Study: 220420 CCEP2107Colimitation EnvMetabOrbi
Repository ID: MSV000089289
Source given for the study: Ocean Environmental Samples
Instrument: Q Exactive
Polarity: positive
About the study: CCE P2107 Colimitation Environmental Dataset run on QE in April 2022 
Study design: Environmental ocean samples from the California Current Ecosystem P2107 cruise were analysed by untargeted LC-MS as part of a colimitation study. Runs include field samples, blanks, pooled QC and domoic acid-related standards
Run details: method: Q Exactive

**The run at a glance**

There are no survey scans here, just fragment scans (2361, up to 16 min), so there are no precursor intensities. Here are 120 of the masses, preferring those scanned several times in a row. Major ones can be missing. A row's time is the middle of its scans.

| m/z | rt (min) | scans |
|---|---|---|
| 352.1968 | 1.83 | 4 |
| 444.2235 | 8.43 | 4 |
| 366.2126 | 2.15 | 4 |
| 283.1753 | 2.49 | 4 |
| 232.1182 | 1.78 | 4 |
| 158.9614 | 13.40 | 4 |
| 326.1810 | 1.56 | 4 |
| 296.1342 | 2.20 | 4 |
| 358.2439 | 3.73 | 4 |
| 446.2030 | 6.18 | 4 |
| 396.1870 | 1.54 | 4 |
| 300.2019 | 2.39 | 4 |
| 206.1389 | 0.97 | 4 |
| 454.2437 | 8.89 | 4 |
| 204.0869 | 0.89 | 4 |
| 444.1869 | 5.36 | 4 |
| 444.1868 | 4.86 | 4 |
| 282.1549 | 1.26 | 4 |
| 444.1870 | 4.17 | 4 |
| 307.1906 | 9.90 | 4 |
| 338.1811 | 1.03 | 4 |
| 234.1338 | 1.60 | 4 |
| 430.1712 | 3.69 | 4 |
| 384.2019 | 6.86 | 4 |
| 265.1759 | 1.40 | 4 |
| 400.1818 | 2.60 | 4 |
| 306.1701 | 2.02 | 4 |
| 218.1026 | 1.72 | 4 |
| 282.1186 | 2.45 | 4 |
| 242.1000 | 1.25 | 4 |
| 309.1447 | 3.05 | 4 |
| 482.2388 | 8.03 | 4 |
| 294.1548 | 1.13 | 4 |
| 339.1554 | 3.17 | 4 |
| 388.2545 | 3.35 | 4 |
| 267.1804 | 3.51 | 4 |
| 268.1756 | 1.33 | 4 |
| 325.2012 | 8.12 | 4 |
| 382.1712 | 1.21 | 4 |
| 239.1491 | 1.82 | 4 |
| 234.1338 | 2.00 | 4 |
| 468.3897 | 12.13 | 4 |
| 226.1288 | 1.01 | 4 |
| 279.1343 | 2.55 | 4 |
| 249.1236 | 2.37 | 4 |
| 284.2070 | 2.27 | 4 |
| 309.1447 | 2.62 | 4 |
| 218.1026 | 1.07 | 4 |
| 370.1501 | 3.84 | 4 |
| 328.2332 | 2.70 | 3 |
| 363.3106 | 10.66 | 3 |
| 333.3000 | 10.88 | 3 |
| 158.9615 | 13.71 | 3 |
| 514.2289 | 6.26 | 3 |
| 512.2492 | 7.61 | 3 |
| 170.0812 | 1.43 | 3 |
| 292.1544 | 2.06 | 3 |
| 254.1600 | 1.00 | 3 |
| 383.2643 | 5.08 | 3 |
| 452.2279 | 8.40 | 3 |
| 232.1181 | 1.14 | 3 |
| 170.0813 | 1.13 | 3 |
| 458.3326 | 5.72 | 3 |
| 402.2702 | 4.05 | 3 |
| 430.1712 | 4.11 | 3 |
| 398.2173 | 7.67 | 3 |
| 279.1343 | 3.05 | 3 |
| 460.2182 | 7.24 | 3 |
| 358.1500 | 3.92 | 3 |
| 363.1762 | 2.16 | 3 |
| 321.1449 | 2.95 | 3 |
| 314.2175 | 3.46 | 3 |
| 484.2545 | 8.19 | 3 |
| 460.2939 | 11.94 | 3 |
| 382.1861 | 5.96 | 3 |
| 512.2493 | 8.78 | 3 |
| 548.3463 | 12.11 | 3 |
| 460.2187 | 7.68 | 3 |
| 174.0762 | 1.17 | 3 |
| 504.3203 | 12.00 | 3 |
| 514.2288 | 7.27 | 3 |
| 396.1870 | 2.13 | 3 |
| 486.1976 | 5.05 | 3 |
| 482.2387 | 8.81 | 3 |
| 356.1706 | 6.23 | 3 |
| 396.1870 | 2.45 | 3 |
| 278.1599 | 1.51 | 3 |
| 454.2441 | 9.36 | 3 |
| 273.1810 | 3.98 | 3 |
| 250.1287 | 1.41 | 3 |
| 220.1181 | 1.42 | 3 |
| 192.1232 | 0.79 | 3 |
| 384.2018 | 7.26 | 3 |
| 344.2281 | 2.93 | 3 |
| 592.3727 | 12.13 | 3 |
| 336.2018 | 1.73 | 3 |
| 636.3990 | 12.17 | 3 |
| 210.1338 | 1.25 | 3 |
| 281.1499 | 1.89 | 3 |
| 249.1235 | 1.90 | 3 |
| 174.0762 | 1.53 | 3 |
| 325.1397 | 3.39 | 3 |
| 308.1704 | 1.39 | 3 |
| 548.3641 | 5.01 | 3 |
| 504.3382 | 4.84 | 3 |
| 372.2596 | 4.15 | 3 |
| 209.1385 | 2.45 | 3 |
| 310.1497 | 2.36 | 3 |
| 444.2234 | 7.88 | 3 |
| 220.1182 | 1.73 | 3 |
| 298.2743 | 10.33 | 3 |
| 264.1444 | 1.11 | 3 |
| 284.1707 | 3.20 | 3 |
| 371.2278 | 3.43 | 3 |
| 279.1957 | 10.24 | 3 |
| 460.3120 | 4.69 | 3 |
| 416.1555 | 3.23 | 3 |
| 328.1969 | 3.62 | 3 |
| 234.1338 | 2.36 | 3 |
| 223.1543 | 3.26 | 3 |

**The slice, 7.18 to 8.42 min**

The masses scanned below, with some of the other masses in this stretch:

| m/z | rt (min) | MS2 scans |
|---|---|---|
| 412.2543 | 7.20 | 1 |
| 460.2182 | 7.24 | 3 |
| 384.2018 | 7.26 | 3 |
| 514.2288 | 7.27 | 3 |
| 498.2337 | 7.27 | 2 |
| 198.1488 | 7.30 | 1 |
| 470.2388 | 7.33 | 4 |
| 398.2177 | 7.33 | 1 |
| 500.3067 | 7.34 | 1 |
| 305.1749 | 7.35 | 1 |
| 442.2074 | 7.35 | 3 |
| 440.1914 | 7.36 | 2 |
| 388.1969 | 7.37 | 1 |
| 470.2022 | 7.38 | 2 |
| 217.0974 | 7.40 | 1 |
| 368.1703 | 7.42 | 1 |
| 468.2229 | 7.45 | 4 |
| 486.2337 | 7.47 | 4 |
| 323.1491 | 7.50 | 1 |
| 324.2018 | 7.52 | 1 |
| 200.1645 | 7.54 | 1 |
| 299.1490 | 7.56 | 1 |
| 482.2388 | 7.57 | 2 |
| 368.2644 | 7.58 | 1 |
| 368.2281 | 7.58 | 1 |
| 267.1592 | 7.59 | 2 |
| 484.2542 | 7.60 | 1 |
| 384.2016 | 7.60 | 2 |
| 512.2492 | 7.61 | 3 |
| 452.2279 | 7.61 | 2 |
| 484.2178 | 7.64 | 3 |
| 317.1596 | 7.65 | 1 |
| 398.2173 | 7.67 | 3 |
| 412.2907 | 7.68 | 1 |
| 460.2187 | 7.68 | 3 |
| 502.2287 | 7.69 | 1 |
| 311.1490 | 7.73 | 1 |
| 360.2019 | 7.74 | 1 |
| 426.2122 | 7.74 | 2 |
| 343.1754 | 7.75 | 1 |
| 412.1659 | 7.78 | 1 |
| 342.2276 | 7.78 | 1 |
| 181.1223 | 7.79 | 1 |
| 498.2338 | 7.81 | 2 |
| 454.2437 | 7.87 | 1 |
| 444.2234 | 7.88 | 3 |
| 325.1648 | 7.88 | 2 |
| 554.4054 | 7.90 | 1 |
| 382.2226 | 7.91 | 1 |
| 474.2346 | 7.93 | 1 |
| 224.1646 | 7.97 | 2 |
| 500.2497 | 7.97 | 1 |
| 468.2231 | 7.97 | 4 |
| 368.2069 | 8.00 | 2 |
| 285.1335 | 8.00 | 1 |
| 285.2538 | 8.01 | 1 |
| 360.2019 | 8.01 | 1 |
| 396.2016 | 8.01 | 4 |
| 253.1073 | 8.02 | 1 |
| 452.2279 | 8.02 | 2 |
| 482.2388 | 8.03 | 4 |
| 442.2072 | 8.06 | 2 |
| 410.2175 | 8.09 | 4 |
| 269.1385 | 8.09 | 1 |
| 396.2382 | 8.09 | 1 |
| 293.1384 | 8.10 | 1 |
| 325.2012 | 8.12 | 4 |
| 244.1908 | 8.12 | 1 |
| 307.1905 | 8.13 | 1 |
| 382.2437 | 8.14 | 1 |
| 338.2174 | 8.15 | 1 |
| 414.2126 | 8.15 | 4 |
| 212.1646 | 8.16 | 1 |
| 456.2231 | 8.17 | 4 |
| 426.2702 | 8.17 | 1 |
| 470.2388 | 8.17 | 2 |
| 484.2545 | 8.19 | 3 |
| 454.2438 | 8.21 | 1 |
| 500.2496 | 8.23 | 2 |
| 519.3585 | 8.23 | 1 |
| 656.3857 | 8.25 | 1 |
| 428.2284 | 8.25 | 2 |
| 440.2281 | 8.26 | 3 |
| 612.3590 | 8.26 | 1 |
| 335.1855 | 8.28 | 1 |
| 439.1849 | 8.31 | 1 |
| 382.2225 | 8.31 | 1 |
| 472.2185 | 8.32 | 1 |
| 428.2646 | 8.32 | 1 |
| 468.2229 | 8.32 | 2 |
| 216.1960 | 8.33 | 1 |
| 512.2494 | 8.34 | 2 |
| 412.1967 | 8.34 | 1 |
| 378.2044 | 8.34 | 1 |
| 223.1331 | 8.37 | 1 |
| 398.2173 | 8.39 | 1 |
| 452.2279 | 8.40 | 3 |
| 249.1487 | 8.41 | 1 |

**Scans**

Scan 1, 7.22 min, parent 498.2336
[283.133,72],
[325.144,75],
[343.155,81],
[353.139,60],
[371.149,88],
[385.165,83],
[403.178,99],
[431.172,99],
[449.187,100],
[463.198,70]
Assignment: Ion formula C24H36NO10+; adduct and structure open.
Peaks:
- 463.198: C24H31O9+ loss of H2O + NH3
- 385.165: C22H25O6+
- 371.149: C21H23O6+
- 353.139: C21H21O5+

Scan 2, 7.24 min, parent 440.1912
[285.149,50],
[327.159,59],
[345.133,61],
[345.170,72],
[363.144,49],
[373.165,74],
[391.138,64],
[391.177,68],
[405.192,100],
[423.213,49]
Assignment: Ion C21H30NO9+, likely [M+NH4]+ of C21H26O9; structure open.
Peaks:
- 363.144: C19H23O7+ loss of C2H7NO2
- 345.170: C20H25O5+ loss of CH5NO4
- 345.133: C19H21O6+
- 327.159: C20H23O4+
- 285.149: C18H21O3+ loss of C3H9NO6

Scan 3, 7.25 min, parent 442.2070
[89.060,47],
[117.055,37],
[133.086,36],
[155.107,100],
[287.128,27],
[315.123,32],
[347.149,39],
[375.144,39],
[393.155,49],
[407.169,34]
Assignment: Ion C21H32NO9+, likely [M+NH4]+ of C21H28O9; structure open. This scan alone may not settle the call.
Peaks:
- 407.169: C21H27O8+ loss of H2O + NH3
- 393.155: C20H25O8+
- 375.144: C20H23O7+
- 347.149: C19H23O6+
- 315.123: C18H19O5+
- 155.107: C9H15O2+
- 133.086: C6H13O3+
- 117.055: C5H9O3+
- 89.060: C4H9O2+

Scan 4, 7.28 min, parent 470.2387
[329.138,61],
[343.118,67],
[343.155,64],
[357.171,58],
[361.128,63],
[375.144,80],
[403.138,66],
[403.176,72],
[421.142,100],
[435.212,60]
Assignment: Ion C23H36NO9+, likely [M+NH4]+ of C23H32O9; structure open. Much of the strong signal is not assigned to this ion.

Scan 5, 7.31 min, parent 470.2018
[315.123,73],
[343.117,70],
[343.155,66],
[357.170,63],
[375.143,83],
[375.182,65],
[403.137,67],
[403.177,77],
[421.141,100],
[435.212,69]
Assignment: Ion C22H32NO10+, likely [M+NH4]+ of C22H28O10; structure open.
Peaks:
- 375.143: C20H23O7+
- 357.170: C21H25O5+
- 343.155: C20H23O5+
- 343.117: C19H19O6+

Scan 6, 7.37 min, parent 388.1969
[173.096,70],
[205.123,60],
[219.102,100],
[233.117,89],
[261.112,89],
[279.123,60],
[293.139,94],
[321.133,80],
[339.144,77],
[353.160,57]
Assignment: Ion formula C18H30NO8+; adduct and structure open.
Peaks:
- 353.160: C18H25O7+ loss of H2O + NH3
- 339.144: C17H23O7+
- 321.133: C17H21O6+
- 293.139: C16H21O5+
- 279.123: C15H19O5+
- 261.112: C15H17O4+
- 205.123: C13H17O2+ loss of C5H13NO6
- 173.096: C12H13O+

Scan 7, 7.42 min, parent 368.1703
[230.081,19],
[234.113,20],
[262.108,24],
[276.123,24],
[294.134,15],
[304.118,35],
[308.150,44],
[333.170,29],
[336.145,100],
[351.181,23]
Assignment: Ion C18H26NO7+, likely [M+H]+ of C18H25NO7; structure open.
Peaks:
- 336.145: C17H22NO6+ loss of CH4O
- 308.150: C16H22NO5+ loss of C2H4O2
- 304.118: C16H18NO5+
- 294.134: C15H20NO5+ loss of C3H6O2
- 276.123: C15H18NO4+ loss of C3H8O3
- 262.108: C14H16NO4+ loss of C4H10O3
- 234.113: C13H16NO3+ loss of C5H10O4

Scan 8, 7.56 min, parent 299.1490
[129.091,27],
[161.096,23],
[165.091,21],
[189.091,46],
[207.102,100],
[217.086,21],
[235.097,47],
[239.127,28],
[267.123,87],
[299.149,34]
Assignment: Ion C15H23O6+, likely [M+H]+ of C15H22O6; structure open.
Peaks:
- 299.149: C15H23O6+ (precursor)
- 267.123: C14H19O5+ loss of CH4O
- 239.127: C13H19O4+ loss of C2H4O2
- 235.097: C13H15O4+
- 217.086: C13H13O3+
- 207.102: C12H15O3+ loss of C3H8O3
- 189.091: C12H13O2+
- 165.091: C10H13O2+ loss of C5H10O4
- 161.096: C11H13O+ loss of C4H10O5
- 129.091: C7H13O2+ loss of C8H10O4

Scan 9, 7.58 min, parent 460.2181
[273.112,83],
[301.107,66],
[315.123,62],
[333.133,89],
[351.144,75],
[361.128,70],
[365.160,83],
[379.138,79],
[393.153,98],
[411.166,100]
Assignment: Ion C21H34NO10+, likely [M+NH4]+ of C21H30O10; structure open.
Peaks:
- 411.166: C20H27O9+
- 379.138: C19H23O8+
- 365.160: C19H25O7+
- 361.128: C19H21O7+
- 351.144: C18H23O7+
- 333.133: C18H21O6+
- 315.123: C18H19O5+

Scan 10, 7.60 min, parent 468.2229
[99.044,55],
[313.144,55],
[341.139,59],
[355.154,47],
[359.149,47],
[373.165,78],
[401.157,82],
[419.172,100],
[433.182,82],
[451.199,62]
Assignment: Ion C23H34NO9+, likely [M+NH4]+ of C23H30O9; structure open.
Peaks:
- 373.165: C21H25O6+
- 359.149: C20H23O6+
- 355.154: C21H23O5+
- 341.139: C20H21O5+
- 99.044: C5H7O2+

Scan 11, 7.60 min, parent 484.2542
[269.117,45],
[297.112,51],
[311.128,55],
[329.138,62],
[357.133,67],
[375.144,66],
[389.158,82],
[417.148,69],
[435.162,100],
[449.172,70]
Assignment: Ion C24H38NO9+, likely [M+NH4]+ of C24H34O9; structure open. Much of the strong signal is not assigned to this ion.

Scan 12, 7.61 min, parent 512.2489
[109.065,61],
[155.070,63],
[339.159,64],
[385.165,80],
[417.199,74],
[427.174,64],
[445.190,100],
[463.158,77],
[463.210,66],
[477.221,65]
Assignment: Tentative composition C25H38NO10+. This scan alone may not settle the call.
Peaks:
- 417.199: C19H31NO9+•
- 385.165: C22H25O6+
- 155.070: C8H11O3+
- 109.065: C7H9O+

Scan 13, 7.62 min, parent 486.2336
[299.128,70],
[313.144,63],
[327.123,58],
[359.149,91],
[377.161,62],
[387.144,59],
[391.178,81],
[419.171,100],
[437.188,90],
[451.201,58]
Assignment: Ion formula C23H36NO10+; adduct and structure open.

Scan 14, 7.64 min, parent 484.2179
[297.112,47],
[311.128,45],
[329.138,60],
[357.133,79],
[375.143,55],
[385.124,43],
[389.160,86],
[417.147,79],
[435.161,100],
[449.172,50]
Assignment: Ion C23H34NO10+, likely [M+NH4]+ of C23H30O10; structure open.
Peaks:
- 389.160: C21H25O7+
- 375.143: C20H23O7+
- 357.133: C20H21O6+

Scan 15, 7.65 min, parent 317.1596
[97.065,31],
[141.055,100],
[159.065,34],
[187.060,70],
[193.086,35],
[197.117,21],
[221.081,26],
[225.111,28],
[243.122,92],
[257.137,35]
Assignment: Ion C15H25O7+, likely [M+H]+ of C15H24O7; structure open.
Peaks:
- 243.122: C12H19O5+ loss of C3H6O2
- 221.081: C12H13O4+
- 197.117: C11H17O3+ loss of C4H8O4
- 187.060: C8H11O5+ loss of C7H14O2
- 159.065: C7H11O4+ loss of C8H14O3
- 141.055: C7H9O3+ loss of C8H16O4
- 97.065: C6H9O+

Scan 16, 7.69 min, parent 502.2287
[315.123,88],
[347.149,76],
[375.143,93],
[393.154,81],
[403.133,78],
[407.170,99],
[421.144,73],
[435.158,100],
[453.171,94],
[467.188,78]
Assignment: Ion formula C23H36NO11+; adduct and structure open. This ion alone may not settle the call.
Peaks:
- 407.170: C21H27O8+
- 375.143: C20H23O7+

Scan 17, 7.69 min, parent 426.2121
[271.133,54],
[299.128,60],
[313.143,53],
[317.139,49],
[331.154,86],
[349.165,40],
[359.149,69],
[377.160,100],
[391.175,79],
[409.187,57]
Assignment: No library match. Ranked ion formulas (unconfirmed): C21H32NO8+, score 0.80. If right, neutral C21H28O8, [M+NH4]+. If C21H32NO8+: fragments: 409.187 C21H29O8+, 391.175 C21H27O7+, 377.160 C20H25O7+, 359.149 C20H23O6+, 349.165 C19H25O6+, 331.154 C19H23O5+, 317.139 C18H21O5+, 313.143 C19H21O4+, 299.128 C18H19O4+. Precursor loses H2O + NH3 to 391.175.

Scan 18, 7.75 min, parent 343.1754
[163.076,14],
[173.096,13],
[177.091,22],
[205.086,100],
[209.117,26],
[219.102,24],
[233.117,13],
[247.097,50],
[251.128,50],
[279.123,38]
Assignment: Ion C17H27O7+, likely [M+H]+ of C17H26O7; structure open.
Peaks:
- 279.123: C15H19O5+
- 251.128: C14H19O4+ loss of C3H8O3
- 247.097: C14H15O4+
- 233.117: C14H17O3+
- 209.117: C12H17O3+ loss of C5H10O4
- 177.091: C11H13O2+ loss of C6H14O5
- 173.096: C12H13O+
- 163.076: C10H11O2+ loss of C7H16O5

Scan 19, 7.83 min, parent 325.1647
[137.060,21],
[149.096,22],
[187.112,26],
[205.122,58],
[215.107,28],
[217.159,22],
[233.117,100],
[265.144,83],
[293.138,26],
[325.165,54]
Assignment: Ion C17H25O6+, likely [M+H]+ of C17H24O6; structure open.
Peaks:
- 325.165: C17H25O6+ (precursor)
- 293.138: C16H21O5+ loss of CH4O
- 265.144: C15H21O4+ loss of C2H4O2
- 233.117: C14H17O3+ loss of C3H8O3
- 217.159: C15H21O+ loss of C2H4O5
- 215.107: C14H15O2+
- 205.122: C13H17O2+ loss of C4H8O4
- 187.112: C13H15O+ loss of C4H10O5
- 149.096: C10H13O+ loss of C7H12O5
- 137.060: C8H9O2+ loss of C9H16O4

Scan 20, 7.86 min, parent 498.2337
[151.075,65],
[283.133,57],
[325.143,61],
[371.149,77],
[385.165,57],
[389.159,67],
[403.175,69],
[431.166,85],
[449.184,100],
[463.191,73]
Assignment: Tentative composition C24H36NO10+.
Peaks:
- 403.175: C22H27O7+
- 389.159: C21H25O7+
- 385.165: C22H25O6+
- 371.149: C21H23O6+
- 151.075: C9H11O2+

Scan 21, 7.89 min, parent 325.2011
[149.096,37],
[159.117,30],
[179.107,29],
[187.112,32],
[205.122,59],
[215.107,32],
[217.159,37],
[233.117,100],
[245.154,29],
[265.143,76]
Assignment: Ion C18H29O5+, likely [M+H]+ of C18H28O5; structure open.
Peaks:
- 265.143: C15H21O4+ loss of C3H8O
- 245.154: C16H21O2+
- 217.159: C15H21O+ loss of C3H8O4
- 205.122: C13H17O2+ loss of C5H12O3
- 179.107: C11H15O2+ loss of C7H14O3
- 159.117: C12H15+ loss of C6H14O5
- 149.096: C10H13O+ loss of C8H16O4

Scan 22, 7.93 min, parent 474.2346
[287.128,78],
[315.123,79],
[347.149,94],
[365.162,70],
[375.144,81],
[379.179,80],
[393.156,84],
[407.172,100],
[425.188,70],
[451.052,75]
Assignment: Tentative composition C22H36NO10+.

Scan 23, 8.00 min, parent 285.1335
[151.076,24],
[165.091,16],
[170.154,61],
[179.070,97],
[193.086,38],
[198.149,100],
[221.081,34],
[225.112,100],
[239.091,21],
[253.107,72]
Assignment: Ion C14H21O6+, likely [M+H]+ of C14H20O6; structure open.
Peaks:
- 253.107: C13H17O5+ loss of CH4O
- 239.091: C12H15O5+ loss of C2H6O
- 225.112: C12H17O4+ loss of C2H4O2
- 221.081: C12H13O4+
- 193.086: C11H13O3+ loss of C3H8O3
- 179.070: C10H11O3+ loss of C4H10O3
- 165.091: C10H13O2+ loss of C4H8O4
- 151.076: C9H11O2+ loss of C5H10O4

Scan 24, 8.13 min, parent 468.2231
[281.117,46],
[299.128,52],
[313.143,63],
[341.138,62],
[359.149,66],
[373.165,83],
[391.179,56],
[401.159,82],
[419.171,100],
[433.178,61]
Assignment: Ion C23H34NO9+, likely [M+NH4]+ of C23H30O9; structure open.
Peaks:
- 419.171: C22H27O8+
- 373.165: C21H25O6+
- 359.149: C20H23O6+
- 341.138: C20H21O5+

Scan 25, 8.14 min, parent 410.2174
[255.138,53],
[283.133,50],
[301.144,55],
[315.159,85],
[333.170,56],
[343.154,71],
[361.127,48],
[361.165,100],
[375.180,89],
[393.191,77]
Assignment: Ion C21H32NO7+, likely [M+NH4]+ of C21H28O7; structure open.
Peaks:
- 393.191: C21H29O7+ loss of NH3
- 375.180: C21H27O6+ loss of H2O + NH3
- 361.165: C20H25O6+
- 343.154: C20H23O5+
- 333.170: C19H25O5+ loss of C2H7NO2
- 315.159: C19H23O4+
- 301.144: C18H21O4+
- 283.133: C18H19O3+

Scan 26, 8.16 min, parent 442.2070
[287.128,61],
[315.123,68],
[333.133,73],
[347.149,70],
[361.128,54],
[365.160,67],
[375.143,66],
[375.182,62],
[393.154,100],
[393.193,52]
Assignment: Ion C21H32NO9+, likely [M+NH4]+ of C21H28O9; structure open.
Peaks:
- 393.154: C20H25O8+
- 375.143: C20H23O7+
- 365.160: C19H25O7+ loss of C2H7NO2
- 361.128: C19H21O7+
- 347.149: C19H23O6+
- 333.133: C18H21O6+
- 315.123: C18H19O5+

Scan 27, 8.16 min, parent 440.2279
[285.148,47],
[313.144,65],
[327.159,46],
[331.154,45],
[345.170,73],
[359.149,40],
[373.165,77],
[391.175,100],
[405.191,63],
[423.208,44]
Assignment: Ion C22H34NO8+, likely [M+NH4]+ of C22H30O8; structure open.
Peaks:
- 405.191: C22H29O7+ loss of H2O + NH3
- 391.175: C21H27O7+
- 373.165: C21H25O6+
- 359.149: C20H23O6+
- 345.170: C20H25O5+
- 331.154: C19H23O5+
- 327.159: C20H23O4+
- 313.144: C19H21O4+

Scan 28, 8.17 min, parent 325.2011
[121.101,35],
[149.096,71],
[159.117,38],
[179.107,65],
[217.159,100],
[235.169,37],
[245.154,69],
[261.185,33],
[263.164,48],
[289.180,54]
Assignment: Ion formula C18H29O5+; adduct and structure open.
Peaks:
- 289.180: C18H25O3+ loss of 2 H2O
- 263.164: C16H23O3+ loss of C2H6O2
- 261.185: C17H25O2+ loss of CH2O2 + H2O
- 245.154: C16H21O2+
- 235.169: C15H23O2+ loss of C3H6O3
- 217.159: C15H21O+ loss of C3H8O4
- 179.107: C11H15O2+ loss of C7H14O3
- 159.117: C12H15+ loss of C6H14O5
- 149.096: C10H13O+ loss of C8H16O4
- 121.101: C9H13+

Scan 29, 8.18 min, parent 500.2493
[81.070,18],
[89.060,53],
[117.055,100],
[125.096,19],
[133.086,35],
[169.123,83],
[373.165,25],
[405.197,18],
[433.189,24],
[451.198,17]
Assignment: Ion C24H38NO10+, likely [M+NH4]+ of C24H34O10; structure open.
Peaks:
- 373.165: C21H25O6+
- 169.123: C10H17O2+
- 133.086: C6H13O3+
- 125.096: C8H13O+
- 117.055: C5H9O3+
- 89.060: C4H9O2+
- 81.070: C6H9+

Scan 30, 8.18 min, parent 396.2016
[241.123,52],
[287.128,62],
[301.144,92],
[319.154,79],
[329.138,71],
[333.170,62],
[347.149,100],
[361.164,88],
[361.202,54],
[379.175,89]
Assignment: Ion C20H30NO7+, likely [M+NH4]+ of C20H26O7; structure open.
Peaks:
- 379.175: C20H27O7+ loss of NH3
- 361.164: C20H25O6+ loss of H2O + NH3
- 347.149: C19H23O6+
- 333.170: C19H25O5+ loss of CH5NO2
- 329.138: C19H21O5+
- 319.154: C18H23O5+ loss of C2H7NO2
- 301.144: C18H21O4+
- 287.128: C17H19O4+

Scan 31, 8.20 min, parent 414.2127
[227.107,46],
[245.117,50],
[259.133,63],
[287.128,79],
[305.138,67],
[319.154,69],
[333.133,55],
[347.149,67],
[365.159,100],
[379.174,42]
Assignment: Ion C20H32NO8+, likely [M+NH4]+ of C20H28O8; structure open.
Peaks:
- 365.159: C19H25O7+
- 347.149: C19H23O6+
- 333.133: C18H21O6+
- 319.154: C18H23O5+
- 305.138: C17H21O5+
- 287.128: C17H19O4+
- 227.107: C15H15O2+

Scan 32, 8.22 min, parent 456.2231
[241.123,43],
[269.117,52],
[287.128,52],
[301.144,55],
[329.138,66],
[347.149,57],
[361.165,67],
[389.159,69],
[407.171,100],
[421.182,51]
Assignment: Ion C22H34NO9+, likely [M+NH4]+ of C22H30O9; structure open.
Peaks:
- 407.171: C21H27O8+
- 389.159: C21H25O7+
- 361.165: C20H25O6+
- 347.149: C19H23O6+
- 329.138: C19H21O5+
- 241.123: C16H17O2+

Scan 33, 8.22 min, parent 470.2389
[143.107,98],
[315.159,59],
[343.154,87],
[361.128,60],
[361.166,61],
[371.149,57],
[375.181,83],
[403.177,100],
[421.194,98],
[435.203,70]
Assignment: Ion formula C23H36NO9+; adduct and structure open.
Peaks:
- 403.177: C22H27O7+
- 375.181: C21H27O6+
- 371.149: C21H23O6+
- 361.166: C20H25O6+
- 343.154: C20H23O5+
- 143.107: C8H15O2+

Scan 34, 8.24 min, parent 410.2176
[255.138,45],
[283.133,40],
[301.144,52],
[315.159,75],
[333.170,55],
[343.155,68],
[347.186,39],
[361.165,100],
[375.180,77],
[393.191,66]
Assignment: Ion C21H32NO7+, likely [M+NH4]+ of C21H28O7; structure open.
Peaks:
- 393.191: C21H29O7+ loss of NH3
- 375.180: C21H27O6+ loss of H2O + NH3
- 361.165: C20H25O6+
- 347.186: C20H27O5+ loss of CH5NO2
- 343.155: C20H23O5+
- 333.170: C19H25O5+ loss of C2H7NO2
- 315.159: C19H23O4+
- 301.144: C18H21O4+
- 283.133: C18H19O3+

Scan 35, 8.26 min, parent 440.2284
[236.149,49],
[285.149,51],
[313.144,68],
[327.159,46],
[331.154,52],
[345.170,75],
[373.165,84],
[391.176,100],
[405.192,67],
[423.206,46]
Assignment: Ion formula C22H34NO8+; adduct and structure open.
Peaks:
- 405.192: C22H29O7+ loss of H2O + NH3
- 391.176: C21H27O7+
- 373.165: C21H25O6+
- 345.170: C20H25O5+
- 331.154: C19H23O5+
- 327.159: C20H23O4+
- 313.144: C19H21O4+
- 236.149: C10H22NO5+

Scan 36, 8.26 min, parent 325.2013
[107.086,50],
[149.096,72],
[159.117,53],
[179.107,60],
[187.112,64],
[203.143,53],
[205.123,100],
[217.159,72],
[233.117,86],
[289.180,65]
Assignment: Ion formula C18H29O5+; adduct and structure open.
Peaks:
- 289.180: C18H25O3+ loss of 2 H2O
- 217.159: C15H21O+ loss of C3H8O4
- 205.123: C13H17O2+ loss of C5H12O3
- 203.143: C14H19O+ loss of C4H10O4
- 179.107: C11H15O2+ loss of C7H14O3
- 159.117: C12H15+ loss of C6H14O5
- 149.096: C10H13O+ loss of C8H16O4
- 107.086: C8H11+

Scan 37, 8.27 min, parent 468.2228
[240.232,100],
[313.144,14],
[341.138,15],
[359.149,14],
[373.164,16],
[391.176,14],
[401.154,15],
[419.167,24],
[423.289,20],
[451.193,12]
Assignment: Ion formula C23H34NO9+; adduct and structure open.
Peaks:
- 391.176: C21H27O7+ loss of C2H7NO2
- 373.164: C21H25O6+
- 359.149: C20H23O6+
- 341.138: C20H21O5+
- 240.232: C15H30NO+

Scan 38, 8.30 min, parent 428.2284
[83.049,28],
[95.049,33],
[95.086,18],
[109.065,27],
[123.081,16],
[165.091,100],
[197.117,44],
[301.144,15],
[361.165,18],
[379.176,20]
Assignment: Ion C21H34NO8+, likely [M+NH4]+ of C21H30O8; structure open.
Peaks:
- 379.176: C20H27O7+
- 361.165: C20H25O6+
- 301.144: C18H21O4+
- 197.117: C11H17O3+
- 165.091: C10H13O2+
- 123.081: C8H11O+
- 109.065: C7H9O+
- 95.086: C7H11+
- 95.049: C6H7O+
- 83.049: C5H7O+

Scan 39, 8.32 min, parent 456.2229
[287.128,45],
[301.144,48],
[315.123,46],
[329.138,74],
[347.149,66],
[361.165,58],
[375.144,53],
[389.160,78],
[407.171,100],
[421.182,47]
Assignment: Ion C22H34NO9+, likely [M+NH4]+ of C22H30O9; structure open.
Peaks:
- 407.171: C21H27O8+
- 389.160: C21H25O7+
- 375.144: C20H23O7+
- 361.165: C20H25O6+
- 347.149: C19H23O6+
- 329.138: C19H21O5+

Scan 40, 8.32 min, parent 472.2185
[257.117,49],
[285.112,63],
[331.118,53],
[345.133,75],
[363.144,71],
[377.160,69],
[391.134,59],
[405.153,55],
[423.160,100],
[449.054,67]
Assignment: Ion C22H34NO10+, likely [M+NH4]+ of C22H30O10; structure open.
Peaks:
- 377.160: C20H25O7+
- 363.144: C19H23O7+
- 345.133: C19H21O6+
- 257.117: C16H17O3+

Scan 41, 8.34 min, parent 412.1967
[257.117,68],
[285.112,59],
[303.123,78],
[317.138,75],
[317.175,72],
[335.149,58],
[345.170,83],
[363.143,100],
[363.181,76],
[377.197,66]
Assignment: Ion C20H30NO8+, likely [M+NH4]+ of C20H26O8; structure open.
Peaks:
- 363.143: C19H23O7+
- 335.149: C18H23O6+ loss of C2H7NO2
- 317.175: C19H25O4+ loss of CH5NO4
- 317.138: C18H21O5+
- 303.123: C17H19O5+
- 285.112: C17H17O4+

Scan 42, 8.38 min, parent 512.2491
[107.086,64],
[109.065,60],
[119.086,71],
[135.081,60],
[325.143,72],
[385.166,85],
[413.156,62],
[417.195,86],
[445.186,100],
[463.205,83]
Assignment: Ion C25H38NO10+, likely [M+NH4]+ of C25H34O10; structure open.
Peaks:
- 445.186: C24H29O8+
- 385.166: C22H25O6+
- 135.081: C9H11O+
- 119.086: C9H11+
- 109.065: C7H9O+
- 107.086: C8H11+

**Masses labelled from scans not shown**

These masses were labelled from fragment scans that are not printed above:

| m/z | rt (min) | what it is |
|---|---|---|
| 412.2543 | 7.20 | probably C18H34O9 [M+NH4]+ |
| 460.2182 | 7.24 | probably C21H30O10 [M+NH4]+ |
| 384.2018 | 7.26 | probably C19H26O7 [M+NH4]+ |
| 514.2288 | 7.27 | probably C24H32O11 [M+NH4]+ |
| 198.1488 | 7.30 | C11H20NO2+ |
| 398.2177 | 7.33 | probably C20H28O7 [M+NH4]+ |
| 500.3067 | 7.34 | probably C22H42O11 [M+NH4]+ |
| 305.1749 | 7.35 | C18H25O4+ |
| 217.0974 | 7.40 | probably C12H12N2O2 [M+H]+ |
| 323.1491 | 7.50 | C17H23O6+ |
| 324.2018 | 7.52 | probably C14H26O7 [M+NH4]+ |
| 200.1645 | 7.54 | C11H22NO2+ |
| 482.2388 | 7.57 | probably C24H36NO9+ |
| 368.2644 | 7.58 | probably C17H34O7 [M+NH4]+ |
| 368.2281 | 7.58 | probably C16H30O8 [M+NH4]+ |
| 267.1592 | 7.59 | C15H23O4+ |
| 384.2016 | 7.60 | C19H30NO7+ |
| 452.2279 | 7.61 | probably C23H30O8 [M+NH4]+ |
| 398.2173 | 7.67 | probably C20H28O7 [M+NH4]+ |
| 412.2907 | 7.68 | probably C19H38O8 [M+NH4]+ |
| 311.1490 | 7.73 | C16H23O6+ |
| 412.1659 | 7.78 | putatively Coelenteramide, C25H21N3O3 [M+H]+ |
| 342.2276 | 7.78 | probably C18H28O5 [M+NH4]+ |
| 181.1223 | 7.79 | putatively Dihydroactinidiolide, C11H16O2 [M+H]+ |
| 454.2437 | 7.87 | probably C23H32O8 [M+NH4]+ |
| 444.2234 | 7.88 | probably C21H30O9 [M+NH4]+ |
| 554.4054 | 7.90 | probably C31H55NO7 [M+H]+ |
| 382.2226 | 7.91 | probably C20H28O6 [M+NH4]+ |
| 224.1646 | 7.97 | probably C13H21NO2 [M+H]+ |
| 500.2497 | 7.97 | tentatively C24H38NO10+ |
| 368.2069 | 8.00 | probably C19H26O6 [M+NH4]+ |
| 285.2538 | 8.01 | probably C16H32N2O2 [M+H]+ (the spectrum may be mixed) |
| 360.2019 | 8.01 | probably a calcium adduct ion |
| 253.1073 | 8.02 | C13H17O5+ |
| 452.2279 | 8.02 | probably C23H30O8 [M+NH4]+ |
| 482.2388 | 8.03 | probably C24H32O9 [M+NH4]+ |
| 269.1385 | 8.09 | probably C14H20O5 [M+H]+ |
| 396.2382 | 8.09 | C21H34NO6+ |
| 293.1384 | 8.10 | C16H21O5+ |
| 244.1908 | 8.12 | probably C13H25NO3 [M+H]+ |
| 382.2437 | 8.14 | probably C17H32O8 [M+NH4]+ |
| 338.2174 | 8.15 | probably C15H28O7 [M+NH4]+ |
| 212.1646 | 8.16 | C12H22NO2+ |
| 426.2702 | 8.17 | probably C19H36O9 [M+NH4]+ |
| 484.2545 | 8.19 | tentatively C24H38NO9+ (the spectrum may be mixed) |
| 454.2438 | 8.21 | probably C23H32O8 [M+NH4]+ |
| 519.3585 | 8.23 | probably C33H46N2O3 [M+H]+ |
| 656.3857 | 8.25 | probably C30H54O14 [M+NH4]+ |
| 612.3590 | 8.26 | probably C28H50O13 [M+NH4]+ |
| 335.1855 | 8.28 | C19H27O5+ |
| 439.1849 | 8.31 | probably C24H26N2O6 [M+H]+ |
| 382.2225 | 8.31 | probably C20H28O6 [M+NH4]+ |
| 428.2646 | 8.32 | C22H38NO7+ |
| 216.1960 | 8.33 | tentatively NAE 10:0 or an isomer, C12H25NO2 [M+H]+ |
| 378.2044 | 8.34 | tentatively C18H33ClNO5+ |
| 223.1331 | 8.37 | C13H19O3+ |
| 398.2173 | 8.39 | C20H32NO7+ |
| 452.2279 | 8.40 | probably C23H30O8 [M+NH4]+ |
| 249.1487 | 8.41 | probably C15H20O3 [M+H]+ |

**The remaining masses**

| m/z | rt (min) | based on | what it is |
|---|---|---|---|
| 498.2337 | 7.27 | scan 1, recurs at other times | C24H36NO10+ (perhaps background, or a peak's tail) |
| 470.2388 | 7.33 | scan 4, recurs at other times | probably C23H32O9 [M+NH4]+ (the spectrum may be mixed) (perhaps background, or a peak's tail) |
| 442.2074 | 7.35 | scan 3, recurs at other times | probably C21H28O9 [M+NH4]+ (perhaps background, or a peak's tail) |
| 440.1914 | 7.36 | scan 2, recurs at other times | probably C21H26O9 [M+NH4]+ (perhaps background, or a peak's tail) |
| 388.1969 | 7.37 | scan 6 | C18H30NO8+ |
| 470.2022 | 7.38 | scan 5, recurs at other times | probably C22H28O10 [M+NH4]+ (perhaps background, or a peak's tail) |
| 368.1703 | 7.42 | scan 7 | probably C18H25NO7 [M+H]+ |
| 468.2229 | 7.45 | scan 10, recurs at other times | probably C23H30O9 [M+NH4]+ (perhaps background, or a peak's tail) |
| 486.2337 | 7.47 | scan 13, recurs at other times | probably C23H36NO10+ (perhaps background, or a peak's tail) |
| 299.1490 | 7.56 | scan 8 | probably C15H22O6 [M+H]+ |
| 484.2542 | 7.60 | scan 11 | probably C24H34O9 [M+NH4]+ (the spectrum may be mixed) |
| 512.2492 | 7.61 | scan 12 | tentatively C25H38NO10+ |
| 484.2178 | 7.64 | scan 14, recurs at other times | probably C23H30O10 [M+NH4]+ (perhaps background, or a peak's tail) |
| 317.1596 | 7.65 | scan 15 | probably C15H24O7 [M+H]+ |
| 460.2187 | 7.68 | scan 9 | probably C21H30O10 [M+NH4]+ |
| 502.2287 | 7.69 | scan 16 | probably C23H36NO11+ |
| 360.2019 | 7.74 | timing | probably [M+NH4]+ of the molecule that gives 343.1754 (C17H26O7) |
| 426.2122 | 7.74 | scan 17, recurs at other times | not assigned (perhaps background, or a peak's tail) |
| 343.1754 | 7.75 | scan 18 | probably C17H26O7 [M+H]+ |
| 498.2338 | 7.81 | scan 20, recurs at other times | tentatively C24H36NO10+ (perhaps background, or a peak's tail) |
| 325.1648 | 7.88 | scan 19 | probably C17H24O6 [M+H]+ |
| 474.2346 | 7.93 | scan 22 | tentatively C22H36NO10+ |
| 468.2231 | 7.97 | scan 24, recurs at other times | probably C23H30O9 [M+NH4]+ (perhaps background, or a peak's tail) |
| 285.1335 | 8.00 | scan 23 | probably C14H20O6 [M+H]+ |
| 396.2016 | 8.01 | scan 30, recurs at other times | probably C20H26O7 [M+NH4]+ (perhaps background, or a peak's tail) |
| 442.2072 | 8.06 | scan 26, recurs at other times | probably C21H28O9 [M+NH4]+ (perhaps background, or a peak's tail) |
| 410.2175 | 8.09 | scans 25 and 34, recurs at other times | probably C21H28O7 [M+NH4]+ (perhaps background, or a peak's tail) |
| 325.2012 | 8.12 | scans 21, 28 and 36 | probably C18H28O5 [M+H]+ |
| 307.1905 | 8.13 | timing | probably [M+H-H2O]+ of the molecule that gives 325.2012 (C18H28O5) |
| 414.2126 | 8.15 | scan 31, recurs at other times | probably C20H28O8 [M+NH4]+ (perhaps background, or a peak's tail) |
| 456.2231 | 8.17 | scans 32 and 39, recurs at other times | probably C22H30O9 [M+NH4]+ (perhaps background, or a peak's tail) |
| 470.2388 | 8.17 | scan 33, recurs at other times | C23H36NO9+ (perhaps background, or a peak's tail) |
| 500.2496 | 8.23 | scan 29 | probably C24H34O10 [M+NH4]+ |
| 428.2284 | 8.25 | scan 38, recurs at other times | probably C21H30O8 [M+NH4]+ (perhaps background, or a peak's tail) |
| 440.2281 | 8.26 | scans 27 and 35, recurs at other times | probably C22H30O8 [M+NH4]+ (perhaps background, or a peak's tail) |
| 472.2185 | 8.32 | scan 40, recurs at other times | probably C22H30O10 [M+NH4]+ (perhaps background, or a peak's tail) |
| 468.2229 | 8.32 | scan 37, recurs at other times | C23H34NO9+ (perhaps background, or a peak's tail) |
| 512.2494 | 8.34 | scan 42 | probably C25H34O10 [M+NH4]+ |
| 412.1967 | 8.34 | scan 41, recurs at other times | probably C20H26O8 [M+NH4]+ (perhaps background, or a peak's tail) |

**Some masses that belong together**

- At 7.75 min, 2 masses probably come from one molecule, C17H26O7: 343.1754 [M+H]+ and 360.2019 [M+NH4]+.
- At 8.12 min, 2 masses probably come from one molecule, C18H28O5: 325.2012 [M+H]+ and 307.1905 [M+H-H2O]+.